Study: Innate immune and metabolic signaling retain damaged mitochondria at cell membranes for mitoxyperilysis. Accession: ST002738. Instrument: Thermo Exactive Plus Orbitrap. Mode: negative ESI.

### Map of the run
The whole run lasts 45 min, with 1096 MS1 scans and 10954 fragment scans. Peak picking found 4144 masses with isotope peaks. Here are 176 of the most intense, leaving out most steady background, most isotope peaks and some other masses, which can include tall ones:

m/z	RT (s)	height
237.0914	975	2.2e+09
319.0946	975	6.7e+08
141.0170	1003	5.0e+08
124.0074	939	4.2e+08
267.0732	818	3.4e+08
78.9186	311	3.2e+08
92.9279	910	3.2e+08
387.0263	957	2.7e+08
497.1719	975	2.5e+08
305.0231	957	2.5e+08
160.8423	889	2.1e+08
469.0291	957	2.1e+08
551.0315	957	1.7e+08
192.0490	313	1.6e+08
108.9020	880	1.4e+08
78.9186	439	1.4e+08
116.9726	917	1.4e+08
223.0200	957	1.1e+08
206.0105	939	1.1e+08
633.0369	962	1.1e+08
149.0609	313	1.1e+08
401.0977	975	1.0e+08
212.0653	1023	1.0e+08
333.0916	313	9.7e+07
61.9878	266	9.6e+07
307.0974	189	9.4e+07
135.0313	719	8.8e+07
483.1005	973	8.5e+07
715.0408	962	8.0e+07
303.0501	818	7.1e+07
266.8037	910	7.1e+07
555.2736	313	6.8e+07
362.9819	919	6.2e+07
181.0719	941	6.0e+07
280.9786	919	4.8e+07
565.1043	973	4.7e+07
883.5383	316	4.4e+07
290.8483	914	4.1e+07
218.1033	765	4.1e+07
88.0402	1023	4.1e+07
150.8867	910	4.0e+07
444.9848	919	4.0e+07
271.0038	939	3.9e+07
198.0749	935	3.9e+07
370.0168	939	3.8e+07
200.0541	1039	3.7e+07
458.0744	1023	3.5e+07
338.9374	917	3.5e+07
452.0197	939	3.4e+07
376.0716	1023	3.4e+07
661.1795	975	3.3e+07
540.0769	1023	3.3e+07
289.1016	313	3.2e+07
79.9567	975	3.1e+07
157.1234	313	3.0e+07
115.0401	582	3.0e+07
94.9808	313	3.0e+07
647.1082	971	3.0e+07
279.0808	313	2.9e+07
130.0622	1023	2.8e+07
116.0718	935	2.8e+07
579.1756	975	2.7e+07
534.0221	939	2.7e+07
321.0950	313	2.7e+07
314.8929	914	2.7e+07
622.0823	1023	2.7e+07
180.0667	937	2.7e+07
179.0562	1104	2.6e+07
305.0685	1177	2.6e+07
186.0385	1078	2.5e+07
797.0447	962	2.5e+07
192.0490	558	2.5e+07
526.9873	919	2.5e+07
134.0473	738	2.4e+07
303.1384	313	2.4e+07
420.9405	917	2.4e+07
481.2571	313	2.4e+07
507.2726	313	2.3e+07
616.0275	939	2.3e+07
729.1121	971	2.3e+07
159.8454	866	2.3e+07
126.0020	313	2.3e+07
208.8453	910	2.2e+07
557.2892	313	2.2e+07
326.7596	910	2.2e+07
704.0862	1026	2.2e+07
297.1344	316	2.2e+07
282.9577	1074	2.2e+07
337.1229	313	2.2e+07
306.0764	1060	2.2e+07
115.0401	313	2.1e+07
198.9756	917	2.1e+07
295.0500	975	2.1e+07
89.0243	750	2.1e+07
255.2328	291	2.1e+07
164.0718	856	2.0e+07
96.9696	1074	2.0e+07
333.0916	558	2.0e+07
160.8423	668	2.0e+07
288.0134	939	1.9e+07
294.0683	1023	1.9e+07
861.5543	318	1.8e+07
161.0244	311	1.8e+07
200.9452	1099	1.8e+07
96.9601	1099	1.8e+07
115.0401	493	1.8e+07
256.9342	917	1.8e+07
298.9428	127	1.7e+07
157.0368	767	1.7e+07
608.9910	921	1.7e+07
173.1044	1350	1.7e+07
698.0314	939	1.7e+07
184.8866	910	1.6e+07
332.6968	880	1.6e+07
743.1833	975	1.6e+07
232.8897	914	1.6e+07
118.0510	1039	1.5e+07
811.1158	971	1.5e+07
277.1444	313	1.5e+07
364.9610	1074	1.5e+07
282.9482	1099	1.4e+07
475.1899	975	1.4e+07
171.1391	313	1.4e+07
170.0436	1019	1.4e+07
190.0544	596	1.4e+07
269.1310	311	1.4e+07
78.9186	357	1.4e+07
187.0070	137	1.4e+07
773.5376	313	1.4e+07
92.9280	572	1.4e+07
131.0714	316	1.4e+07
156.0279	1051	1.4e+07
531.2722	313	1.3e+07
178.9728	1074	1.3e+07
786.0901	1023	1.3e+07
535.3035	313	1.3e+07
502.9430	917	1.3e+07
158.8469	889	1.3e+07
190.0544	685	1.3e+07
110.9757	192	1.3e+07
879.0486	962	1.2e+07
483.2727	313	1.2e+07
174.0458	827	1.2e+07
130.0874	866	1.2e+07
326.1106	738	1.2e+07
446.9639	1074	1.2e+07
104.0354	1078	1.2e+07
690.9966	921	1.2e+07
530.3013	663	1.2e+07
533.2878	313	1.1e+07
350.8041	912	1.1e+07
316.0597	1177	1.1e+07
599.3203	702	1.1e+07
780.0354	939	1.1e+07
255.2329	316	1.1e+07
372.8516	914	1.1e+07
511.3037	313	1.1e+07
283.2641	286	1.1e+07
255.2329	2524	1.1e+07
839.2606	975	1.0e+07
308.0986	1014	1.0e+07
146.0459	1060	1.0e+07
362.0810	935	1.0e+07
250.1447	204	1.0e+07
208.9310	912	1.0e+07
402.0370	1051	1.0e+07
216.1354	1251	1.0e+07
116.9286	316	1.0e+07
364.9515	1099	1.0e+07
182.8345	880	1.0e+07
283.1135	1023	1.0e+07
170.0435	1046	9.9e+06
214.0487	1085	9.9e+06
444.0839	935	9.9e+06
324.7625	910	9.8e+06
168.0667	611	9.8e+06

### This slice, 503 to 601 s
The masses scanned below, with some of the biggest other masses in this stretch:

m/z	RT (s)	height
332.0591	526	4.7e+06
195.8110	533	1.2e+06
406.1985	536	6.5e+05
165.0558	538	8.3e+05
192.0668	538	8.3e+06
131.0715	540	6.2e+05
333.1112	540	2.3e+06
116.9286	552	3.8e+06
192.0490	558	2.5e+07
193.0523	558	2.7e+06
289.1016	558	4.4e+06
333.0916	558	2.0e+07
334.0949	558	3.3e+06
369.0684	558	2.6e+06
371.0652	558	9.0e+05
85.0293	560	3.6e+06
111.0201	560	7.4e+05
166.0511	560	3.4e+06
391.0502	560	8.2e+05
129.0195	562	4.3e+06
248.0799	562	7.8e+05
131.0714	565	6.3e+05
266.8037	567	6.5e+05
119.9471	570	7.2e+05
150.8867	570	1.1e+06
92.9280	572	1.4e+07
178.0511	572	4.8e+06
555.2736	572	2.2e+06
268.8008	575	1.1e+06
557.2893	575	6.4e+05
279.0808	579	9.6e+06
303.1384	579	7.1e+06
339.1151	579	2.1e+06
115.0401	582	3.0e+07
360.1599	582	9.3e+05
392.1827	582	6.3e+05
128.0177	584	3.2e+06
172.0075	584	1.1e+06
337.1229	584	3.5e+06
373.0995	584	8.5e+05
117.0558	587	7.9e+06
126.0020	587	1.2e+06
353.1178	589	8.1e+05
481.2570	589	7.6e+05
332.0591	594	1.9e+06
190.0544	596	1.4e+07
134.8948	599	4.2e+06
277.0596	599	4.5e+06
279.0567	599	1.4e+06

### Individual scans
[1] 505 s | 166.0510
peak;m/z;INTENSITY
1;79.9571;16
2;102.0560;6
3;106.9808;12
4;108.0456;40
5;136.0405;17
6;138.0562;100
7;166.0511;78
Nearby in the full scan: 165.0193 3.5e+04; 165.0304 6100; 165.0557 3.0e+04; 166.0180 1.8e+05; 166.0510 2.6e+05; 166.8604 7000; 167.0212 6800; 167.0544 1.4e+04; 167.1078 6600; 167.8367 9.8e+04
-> Tentatively Pyridoxal, Cc1ncc(CO)c(C=O)c1O (C8H9NO3, [M-H]-). Likely class: Pyridines and derivatives.
Peaks:
- 108.0456 = C6H6NO- (loss of C2H2O2)
- 136.0405 = C7H6NO2- (loss of CH2O)
- 138.0562 = C7H8NO2- (loss of CO)
- 166.0511 = C8H8NO3- (precursor)
Ranked candidates for C8H9NO3 [M-H]-:
- Pyridoxal, Cc1ncc(CO)c(C=O)c1O, p=0.66
- 6-methyl-1,3-dihydrofuro[3,4-c]pyridine-3,7-diol, Cc1ncc2c(c1O)COC2O, p=0.07
- 3-hydroxy-5-(hydroxymethyl)-4-methylpyridine-2-carbaldehyde, Cc1c(CO)cnc(C=O)c1O, p=0.04
- none of these, p=0.23

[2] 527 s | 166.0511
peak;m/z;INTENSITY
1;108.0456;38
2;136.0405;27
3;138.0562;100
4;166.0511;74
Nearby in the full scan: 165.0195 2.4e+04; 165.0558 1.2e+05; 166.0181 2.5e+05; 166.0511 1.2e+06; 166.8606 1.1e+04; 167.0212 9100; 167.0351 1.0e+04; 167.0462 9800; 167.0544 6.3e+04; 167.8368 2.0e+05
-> Tentatively Pyridoxal, Cc1ncc(CO)c(C=O)c1O (C8H9NO3, [M-H]-).
Peaks:
- 108.0456 = C6H6NO- (loss of C2H2O2)
- 136.0405 = C7H6NO2- (loss of CH2O)
- 138.0562 = C7H8NO2- (loss of CO)
- 166.0511 = C8H8NO3- (precursor)
Ranked candidates for C8H9NO3 [M-H]-:
- Pyridoxal, Cc1ncc(CO)c(C=O)c1O, p=0.67
- 6-methyl-1,3-dihydrofuro[3,4-c]pyridine-3,7-diol, Cc1ncc2c(c1O)COC2O, p=0.07
- 3-hydroxy-5-(hydroxymethyl)-4-methylpyridine-2-carbaldehyde, Cc1c(CO)cnc(C=O)c1O, p=0.04
- none of these, p=0.22

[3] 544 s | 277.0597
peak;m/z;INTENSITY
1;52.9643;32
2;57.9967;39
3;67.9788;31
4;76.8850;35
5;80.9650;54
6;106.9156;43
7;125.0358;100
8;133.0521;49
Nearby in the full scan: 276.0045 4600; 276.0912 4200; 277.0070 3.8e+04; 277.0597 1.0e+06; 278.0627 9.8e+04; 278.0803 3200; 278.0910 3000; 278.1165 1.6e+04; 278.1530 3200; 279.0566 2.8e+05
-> Tentative composition C10H14ClN2O5-. This scan alone may not settle the call. Much of the strong signal is not assigned to this ion.

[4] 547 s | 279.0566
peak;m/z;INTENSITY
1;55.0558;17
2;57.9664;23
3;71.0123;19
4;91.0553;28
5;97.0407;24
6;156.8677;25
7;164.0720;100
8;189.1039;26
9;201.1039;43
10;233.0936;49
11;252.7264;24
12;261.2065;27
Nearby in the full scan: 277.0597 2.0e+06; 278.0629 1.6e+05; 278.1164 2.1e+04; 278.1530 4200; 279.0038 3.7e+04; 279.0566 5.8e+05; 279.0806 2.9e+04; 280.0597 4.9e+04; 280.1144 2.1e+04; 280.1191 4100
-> Ion formula C10H14ClN2O5-; adduct and structure open. What was isolated is the M+2 isotope of that ion.

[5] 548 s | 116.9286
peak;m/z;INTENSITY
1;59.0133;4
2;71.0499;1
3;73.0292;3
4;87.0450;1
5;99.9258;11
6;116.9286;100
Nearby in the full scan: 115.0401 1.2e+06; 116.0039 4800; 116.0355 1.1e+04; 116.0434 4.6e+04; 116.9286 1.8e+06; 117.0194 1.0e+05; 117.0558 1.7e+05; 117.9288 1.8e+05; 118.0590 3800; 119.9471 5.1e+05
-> No confident match or formula.

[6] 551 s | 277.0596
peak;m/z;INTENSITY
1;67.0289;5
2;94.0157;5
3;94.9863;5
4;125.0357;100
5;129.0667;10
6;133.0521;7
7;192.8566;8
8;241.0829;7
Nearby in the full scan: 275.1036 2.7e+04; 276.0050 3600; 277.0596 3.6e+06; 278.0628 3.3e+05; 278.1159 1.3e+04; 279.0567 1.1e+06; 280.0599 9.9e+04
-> Likely Thymidine, Cc1cn(C2CC(O)C(CO)O2)c(=O)[nH]c1=O (C10H14N2O5, [M+Cl]-).
Peaks:
- 125.0357 = C5H5N2O2- (*n1cc(C)c(=O)[nH]c1=O)
- 129.0667 = C5H9N2O2-
- 241.0829 = C10H13N2O5- (loss of HCl)
Ranked candidates for C10H14N2O5 [M+Cl]-:
- Thymidine, Cc1cn(C2CC(O)C(CO)O2)c(=O)[nH]c1=O, p=0.82
- Cc1cn(C2OCC(O)C2CO)c(=O)nc1O, p=0.04
- none of these, p=0.14

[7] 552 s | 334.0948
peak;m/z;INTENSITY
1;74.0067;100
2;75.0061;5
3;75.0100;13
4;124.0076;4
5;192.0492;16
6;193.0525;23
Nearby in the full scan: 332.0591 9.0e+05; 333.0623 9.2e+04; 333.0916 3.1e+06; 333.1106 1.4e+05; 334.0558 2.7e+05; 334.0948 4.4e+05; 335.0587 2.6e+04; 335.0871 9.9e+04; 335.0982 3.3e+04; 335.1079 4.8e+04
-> [M-H]- of C16H18N2O4S; probably Penicillin G, CC1(C)SC2C(NC(=O)Cc3ccccc3)C(=O)N2C1C(=O)O or a near isomer. Likely class: Peptidomimetics. What was isolated is the M+1 isotope of that ion.

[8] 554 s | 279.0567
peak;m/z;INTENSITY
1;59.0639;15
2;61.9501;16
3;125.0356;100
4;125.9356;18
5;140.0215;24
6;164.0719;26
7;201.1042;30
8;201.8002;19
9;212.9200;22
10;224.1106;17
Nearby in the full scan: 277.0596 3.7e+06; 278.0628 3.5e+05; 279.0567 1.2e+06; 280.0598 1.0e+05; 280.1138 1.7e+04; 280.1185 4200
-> Ion formula C10H14ClN2O5-; adduct and structure open. What was isolated is the M+2 isotope of that ion.

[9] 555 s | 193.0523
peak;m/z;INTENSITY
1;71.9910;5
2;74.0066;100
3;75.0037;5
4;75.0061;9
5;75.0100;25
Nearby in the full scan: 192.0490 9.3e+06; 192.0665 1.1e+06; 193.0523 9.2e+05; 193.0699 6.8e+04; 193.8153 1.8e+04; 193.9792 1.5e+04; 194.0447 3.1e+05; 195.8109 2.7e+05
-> Ion C10H10NOS-, likely [M-H]- of C10H11NOS; structure open. Likely class: Benzene and substituted derivatives. What was isolated is the M+1 isotope of that ion.

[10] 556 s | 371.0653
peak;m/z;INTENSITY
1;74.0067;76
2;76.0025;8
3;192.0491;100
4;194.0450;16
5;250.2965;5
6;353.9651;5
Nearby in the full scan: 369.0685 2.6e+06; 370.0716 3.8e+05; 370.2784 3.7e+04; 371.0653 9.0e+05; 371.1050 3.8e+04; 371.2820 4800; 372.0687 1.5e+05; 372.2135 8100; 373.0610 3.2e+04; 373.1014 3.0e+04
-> [M+Cl]- of C16H18N2O4S; probably Penicillin G, CC1(C)SC2C(NC(=O)Cc3ccccc3)C(=O)N2C1C(=O)O or a near isomer. What was isolated is the M+2 isotope of that ion.

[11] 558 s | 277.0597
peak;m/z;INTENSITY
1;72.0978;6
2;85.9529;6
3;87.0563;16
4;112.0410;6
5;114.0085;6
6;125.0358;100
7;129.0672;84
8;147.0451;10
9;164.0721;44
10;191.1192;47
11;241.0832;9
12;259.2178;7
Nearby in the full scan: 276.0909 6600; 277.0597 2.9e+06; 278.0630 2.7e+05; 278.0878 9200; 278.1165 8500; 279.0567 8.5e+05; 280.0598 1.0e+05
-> Likely Thymidine, Cc1cn(C2CC(O)C(CO)O2)c(=O)[nH]c1=O (C10H14N2O5, [M+Cl]-).
Peaks:
- 87.0563 = C3H7N2O-
- 112.0410 = C5H6NO2-
- 125.0358 = C5H5N2O2- (*n1cc(C)c(=O)[nH]c1=O)
- 129.0672 = C5H9N2O2-
- 147.0451 = C9H7O2-
- 164.0721 = C9H10NO2-
- 241.0832 = C10H13N2O5- (loss of HCl)
Ranked candidates for C10H14N2O5 [M+Cl]-:
- Thymidine, Cc1cn(C2CC(O)C(CO)O2)c(=O)[nH]c1=O, p=0.85
- none of these, p=0.15

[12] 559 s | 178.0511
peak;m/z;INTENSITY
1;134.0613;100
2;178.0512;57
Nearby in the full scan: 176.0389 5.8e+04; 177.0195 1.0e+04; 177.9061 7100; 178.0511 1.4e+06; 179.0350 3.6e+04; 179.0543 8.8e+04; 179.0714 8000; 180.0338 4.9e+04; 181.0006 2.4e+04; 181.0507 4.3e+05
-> Likely Hippuric acid, O=C(O)CNC(=O)c1ccccc1 (C9H9NO3, [M-H]-). This scan alone may not settle the call.
Peaks:
- 134.0613 = C8H8NO- (loss of CO2)
- 178.0512 = C9H8NO3- (precursor)
Ranked candidates for C9H9NO3 [M-H]-:
- Hippuric acid, O=C(O)CNC(=O)c1ccccc1, p=0.87
- none of these, p=0.13

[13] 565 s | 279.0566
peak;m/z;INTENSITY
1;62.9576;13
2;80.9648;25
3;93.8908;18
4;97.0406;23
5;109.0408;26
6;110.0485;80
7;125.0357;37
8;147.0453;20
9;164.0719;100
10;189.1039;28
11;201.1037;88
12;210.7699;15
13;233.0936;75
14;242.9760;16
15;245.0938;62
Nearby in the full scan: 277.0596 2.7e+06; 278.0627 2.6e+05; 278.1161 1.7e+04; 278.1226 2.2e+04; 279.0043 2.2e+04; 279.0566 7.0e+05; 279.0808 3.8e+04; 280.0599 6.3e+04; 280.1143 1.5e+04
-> Tentative composition C10H14ClN2O5-. What was isolated is the M+2 isotope of that ion.

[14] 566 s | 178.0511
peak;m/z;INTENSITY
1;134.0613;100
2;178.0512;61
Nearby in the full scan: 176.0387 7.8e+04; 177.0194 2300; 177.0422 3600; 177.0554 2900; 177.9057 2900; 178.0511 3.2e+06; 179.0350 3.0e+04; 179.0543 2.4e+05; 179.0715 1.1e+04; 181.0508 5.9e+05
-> Likely Hippuric acid, O=C(O)CNC(=O)c1ccccc1 (C9H9NO3, [M-H]-). This scan alone may not settle the call.
Peaks:
- 134.0613 = C8H8NO- (loss of CO2)
- 178.0512 = C9H8NO3- (precursor)
Ranked candidates for C9H9NO3 [M-H]-:
- Hippuric acid, O=C(O)CNC(=O)c1ccccc1, p=0.87
- none of these, p=0.13

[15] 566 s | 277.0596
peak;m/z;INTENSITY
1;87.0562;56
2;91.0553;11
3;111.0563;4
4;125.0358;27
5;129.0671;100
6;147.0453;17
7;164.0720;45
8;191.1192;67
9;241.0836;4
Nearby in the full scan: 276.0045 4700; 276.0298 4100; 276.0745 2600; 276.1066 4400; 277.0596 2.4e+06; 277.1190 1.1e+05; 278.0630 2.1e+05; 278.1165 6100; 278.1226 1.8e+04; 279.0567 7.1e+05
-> Likely Thymidine, Cc1cn(C2CC(O)C(CO)O2)c(=O)[nH]c1=O (C10H14N2O5, [M+Cl]-).
Peaks:
- 87.0562 = C3H7N2O-
- 91.0553 = C7H7-
- 111.0563 = C5H7N2O-
- 125.0358 = C5H5N2O2- (*n1cc(C)c(=O)[nH]c1=O)
- 129.0671 = C5H9N2O2-
- 147.0453 = C9H7O2-
- 164.0720 = C9H10NO2-
- 241.0836 = C10H13N2O5- (loss of HCl)
Ranked candidates for C10H14N2O5 [M+Cl]-:
- Thymidine, Cc1cn(C2CC(O)C(CO)O2)c(=O)[nH]c1=O, p=0.86
- none of these, p=0.14

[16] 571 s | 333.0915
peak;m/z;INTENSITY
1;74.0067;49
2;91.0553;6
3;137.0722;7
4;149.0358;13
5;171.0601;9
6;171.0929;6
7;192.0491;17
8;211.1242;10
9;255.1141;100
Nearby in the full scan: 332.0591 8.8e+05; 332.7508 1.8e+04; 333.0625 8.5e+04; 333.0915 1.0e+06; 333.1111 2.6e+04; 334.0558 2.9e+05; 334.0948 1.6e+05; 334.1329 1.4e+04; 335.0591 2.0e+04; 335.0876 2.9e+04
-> [M-H]- of C16H18N2O4S; probably Penicillin G, CC1(C)SC2C(NC(=O)Cc3ccccc3)C(=O)N2C1C(=O)O or a near isomer. Likely class: Peptidomimetics.
Peaks:
- 74.0067 = C2H4NS-
- 91.0553 = C7H7-
- 137.0722 = C7H9N2O-
- 149.0358 = C7H5N2O2-
- 171.0601 = C7H11N2OS-
- 171.0929 = C11H11N2-
- 192.0491 = C10H10NOS-
- 211.1242 = C14H15N2-
- 255.1141 = C15H15N2O2- (loss of CH2O2S)
Ranked candidates for C16H18N2O4S [M-H]-:
- Penicillin G, CC1(C)SC2C(NC(=O)Cc3ccccc3)C(=O)N2C1C(=O)O, p=0.39
- benzylpenicillenic acid, CC(C)(S)C(NC=C1N=C(Cc2ccccc2)OC1=O)C(=O)O, p=0.09
- CC1(C)CN2C(=O)C(NC(=O)C(C(=O)O)c3ccccc3)C2S1, p=0.04
- CC1(C)SC2C(N)C(=O)N2C1(C(=O)O)C(=O)Cc1ccccc1, p=0.03
- none of these, p=0.45

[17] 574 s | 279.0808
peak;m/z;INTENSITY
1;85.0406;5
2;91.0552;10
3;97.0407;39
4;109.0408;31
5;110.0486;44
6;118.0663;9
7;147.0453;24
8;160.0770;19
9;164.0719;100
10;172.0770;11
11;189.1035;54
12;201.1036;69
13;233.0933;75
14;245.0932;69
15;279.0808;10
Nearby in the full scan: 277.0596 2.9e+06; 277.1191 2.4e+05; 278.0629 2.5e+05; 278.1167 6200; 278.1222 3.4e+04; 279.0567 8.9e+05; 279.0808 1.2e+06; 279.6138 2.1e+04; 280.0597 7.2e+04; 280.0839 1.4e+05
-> [M-H]- of C13H16N2O3S; a weak lead is 3-phenyl-2-(1,3-thiazolidine-4-carbonylamino)propanoic acid, O=C(O)C(Cc1ccccc1)NC(=O)C1CSCN1 or something close to it.
Peaks:
- 85.0406 = C3H5N2O-
- 91.0552 = C7H7-
- 97.0407 = C4H5N2O-
- 109.0408 = C5H5N2O-
- 110.0486 = C5H6N2O-•
- 118.0663 = C8H8N-
- 147.0453 = C9H7O2-
- 160.0770 = C10H10NO-
- 164.0719 = C9H10NO2-
- 172.0770 = C11H10NO-
- 189.1035 = C11H13N2O- (loss of C2H2O2S)
- 201.1036 = C12H13N2O- (loss of CH2O2S)
- 233.0933 = C12H13N2O3- (loss of CH2S)
- 245.0932 = C13H13N2O3- (loss of H2S)
- 279.0808 = C13H15N2O3S- (precursor)

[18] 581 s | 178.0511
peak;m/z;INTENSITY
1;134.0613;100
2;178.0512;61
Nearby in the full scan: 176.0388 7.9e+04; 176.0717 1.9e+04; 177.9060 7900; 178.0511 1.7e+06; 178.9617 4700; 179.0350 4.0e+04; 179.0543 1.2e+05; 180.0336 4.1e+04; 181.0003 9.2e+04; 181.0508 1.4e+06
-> [M-H]- of C9H9NO3; a weak lead is Hippuric acid, O=C(O)CNC(=O)c1ccccc1 or something close to it.
Peaks:
- 134.0613 = C8H8NO- (loss of CO2)
- 178.0512 = C9H8NO3- (precursor)
Ranked candidates for C9H9NO3 [M-H]-:
- Hippuric acid, O=C(O)CNC(=O)c1ccccc1, p=0.35
- none of these, p=0.65

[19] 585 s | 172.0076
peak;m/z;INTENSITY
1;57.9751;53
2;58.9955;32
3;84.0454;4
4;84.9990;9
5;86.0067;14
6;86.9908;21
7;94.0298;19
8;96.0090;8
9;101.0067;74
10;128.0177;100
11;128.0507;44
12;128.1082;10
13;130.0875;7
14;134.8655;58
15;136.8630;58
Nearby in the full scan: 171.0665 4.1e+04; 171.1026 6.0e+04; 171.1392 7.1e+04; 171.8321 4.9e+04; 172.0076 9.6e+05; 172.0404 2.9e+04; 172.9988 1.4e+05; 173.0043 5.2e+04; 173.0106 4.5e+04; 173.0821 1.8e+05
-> Ion formula C6H6NO3S-; adduct and structure open.
Peaks:
- 57.9751 = CNS-
- 58.9955 = C2H3S-
- 84.0454 = C4H6NO- (loss of C2O2S)
- 86.0067 = C3H4NS- (loss of C3H2O3)
- 86.9908 = C3H3OS- (loss of C3H3NO2)
- 94.0298 = C5H4NO- (loss of CH2O2S)
- 96.0090 = C4H2NO2- (loss of C2H4OS)
- 101.0067 = C4H5OS- (loss of C2HNO2)
- 128.0177 = C5H6NOS- (loss of CO2)

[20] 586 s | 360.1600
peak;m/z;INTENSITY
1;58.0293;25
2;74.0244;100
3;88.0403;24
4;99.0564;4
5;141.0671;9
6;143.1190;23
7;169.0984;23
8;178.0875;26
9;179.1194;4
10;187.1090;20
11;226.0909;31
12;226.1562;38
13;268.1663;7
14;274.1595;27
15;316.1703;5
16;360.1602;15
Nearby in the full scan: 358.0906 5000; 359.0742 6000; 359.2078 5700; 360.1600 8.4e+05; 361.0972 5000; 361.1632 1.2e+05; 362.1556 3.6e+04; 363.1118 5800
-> Ion C15H26N3O5S-, likely [M-H]- of C15H27N3O5S; structure open. Likely class: Carboxylic acids and derivatives.
Peaks:
- 58.0293 = C2H4NO-
- 74.0244 = C2H4NO2-
- 88.0403 = C3H6NO2-
- 99.0564 = C4H7N2O-
- 141.0671 = C6H9N2O2-
- 143.1190 = C7H15N2O-
- 169.0984 = C8H13N2O2-
- 178.0875 = C10H12NO2-
- 179.1194 = C10H15N2O-
- 187.1090 = C8H15N2O3-
- 226.0909 = C11H16NO2S-
- 226.1562 = C11H20N3O2-
- 268.1663 = C13H22N3O3- (loss of C2H4O2S)
- 274.1595 = C12H24N3O2S- (loss of C3H2O3)
- 316.1703 = C14H26N3O3S- (loss of CO2)
- 360.1602 = C15H26N3O5S- (precursor)
Ranked candidates for C15H27N3O5S [M-H]-:
- CSCCC(NC(C)=O)C(=O)NC(CC(C)C)C(=O)NCC(=O)O (in silico), p=0.08
- CCC(C)C(NC(=O)C(CCSC)NC(C)=O)C(=O)NCC(=O)O (in silico), p=0.06
- none of these, p=0.86

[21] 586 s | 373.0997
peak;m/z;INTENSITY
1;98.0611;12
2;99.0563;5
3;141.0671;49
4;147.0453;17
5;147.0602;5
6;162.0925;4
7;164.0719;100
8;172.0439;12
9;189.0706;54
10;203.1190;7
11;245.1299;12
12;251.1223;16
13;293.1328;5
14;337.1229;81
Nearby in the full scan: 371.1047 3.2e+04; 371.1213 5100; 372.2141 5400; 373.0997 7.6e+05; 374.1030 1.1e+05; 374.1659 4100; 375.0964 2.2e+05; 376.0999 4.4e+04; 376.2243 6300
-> [M+Cl]- of C16H22N2O4S; probably N-acetyl-methionyl-phenylalanine, CSCCC(NC(C)=O)C(=O)NC(Cc1ccccc1)C(=O)O or a near isomer. Likely class: Carboxylic acids and derivatives.
Peaks:
- 98.0611 = C5H8NO-
- 99.0563 = C4H7N2O-
- 141.0671 = C6H9N2O2-
- 147.0453 = C9H7O2-
- 147.0602 = C5H11N2OS-
- 162.0925 = C10H12NO-
- 164.0719 = C9H10NO2-
- 172.0439 = C7H10NO2S-
- 203.1190 = C12H15N2O-
- 245.1299 = C14H17N2O2-
- 251.1223 = C13H19N2OS-
- 293.1328 = C15H21N2O2S- (loss of CHClO2)
- 337.1229 = C16H21N2O4S- (loss of HCl)

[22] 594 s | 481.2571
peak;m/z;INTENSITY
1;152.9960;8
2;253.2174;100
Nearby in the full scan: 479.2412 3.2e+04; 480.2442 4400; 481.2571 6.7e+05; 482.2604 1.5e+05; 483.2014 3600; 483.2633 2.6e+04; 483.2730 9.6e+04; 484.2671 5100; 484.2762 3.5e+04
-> [M-H]- of LPG 16:1, C22H43O9P (rule-based lipid annotation).
Peaks:
- 152.9960 = C3H6O5P-
- 253.2174 = C16H29O2-

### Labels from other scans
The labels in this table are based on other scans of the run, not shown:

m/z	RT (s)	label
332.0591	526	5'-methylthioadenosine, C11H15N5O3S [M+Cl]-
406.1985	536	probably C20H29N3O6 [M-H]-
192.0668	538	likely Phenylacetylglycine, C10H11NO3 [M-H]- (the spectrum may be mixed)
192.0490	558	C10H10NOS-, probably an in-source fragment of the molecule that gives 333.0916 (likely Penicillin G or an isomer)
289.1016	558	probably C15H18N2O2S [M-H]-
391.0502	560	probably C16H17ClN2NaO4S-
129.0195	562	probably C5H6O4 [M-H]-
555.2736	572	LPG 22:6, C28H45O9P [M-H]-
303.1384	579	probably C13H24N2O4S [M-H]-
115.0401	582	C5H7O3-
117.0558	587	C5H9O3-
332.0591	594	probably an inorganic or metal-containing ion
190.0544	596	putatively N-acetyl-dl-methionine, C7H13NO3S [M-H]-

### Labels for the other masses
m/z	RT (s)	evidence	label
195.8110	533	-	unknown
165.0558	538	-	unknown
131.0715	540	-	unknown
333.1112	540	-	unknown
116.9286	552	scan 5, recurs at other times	unknown (perhaps background, or a peak's tail)
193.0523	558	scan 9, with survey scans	probably an isotope peak of 192.0490
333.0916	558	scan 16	likely Penicillin G or an isomer, C16H18N2O4S [M-H]-
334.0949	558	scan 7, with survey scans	probably an isotope peak of 333.0916
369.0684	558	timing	probably [M+Cl]- of the molecule that gives 333.0916 (likely Penicillin G or an isomer)
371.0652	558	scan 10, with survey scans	probably an isotope peak of 369.0684
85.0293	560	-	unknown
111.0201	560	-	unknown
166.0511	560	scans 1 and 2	tentatively Pyridoxal, C8H9NO3 [M-H]-
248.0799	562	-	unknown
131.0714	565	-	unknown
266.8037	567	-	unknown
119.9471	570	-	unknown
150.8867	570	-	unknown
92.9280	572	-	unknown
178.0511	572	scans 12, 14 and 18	likely Hippuric acid, C9H9NO3 [M-H]-
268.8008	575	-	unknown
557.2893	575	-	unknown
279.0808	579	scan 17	tentatively 3-phenyl-2-(1,3-thiazolidine-4-carbonylamino)propanoic acid or an isomer, C13H16N2O3S [M-H]-
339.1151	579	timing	probably [M+Cl]- of the molecule that gives 303.1384 (C13H24N2O4S)
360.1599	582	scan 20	probably C15H27N3O5S [M-H]-
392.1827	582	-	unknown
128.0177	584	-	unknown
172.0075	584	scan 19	C6H6NO3S-
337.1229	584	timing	probably [M-H]- of the molecule that gives 373.0995 (likely N-acetyl-methionyl-phenylalanine or an isomer)
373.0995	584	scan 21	likely N-acetyl-methionyl-phenylalanine or an isomer, C16H22N2O4S [M+Cl]-
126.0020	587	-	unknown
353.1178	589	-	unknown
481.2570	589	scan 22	LPG 16:1, C22H43O9P [M-H]-
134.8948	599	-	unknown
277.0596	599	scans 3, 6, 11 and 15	likely Thymidine, C10H14N2O5 [M+Cl]-
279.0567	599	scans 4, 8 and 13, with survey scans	probably an isotope peak of 277.0596

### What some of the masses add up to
- At 558 s, 3 masses probably come from one molecule, likely Penicillin G or an isomer (C16H18N2O4S): 333.0916 [M-H]-, 369.0684 [M+Cl]- and 192.0490 fragment.
- At 579 s, 2 masses probably come from one molecule, C13H24N2O4S: 303.1384 [M-H]- and 339.1151 [M+Cl]-.
- At 584 s, 2 masses probably come from one molecule, likely N-acetyl-methionyl-phenylalanine or an isomer (C16H22N2O4S): 373.0995 [M+Cl]- and 337.1229 [M-H]-.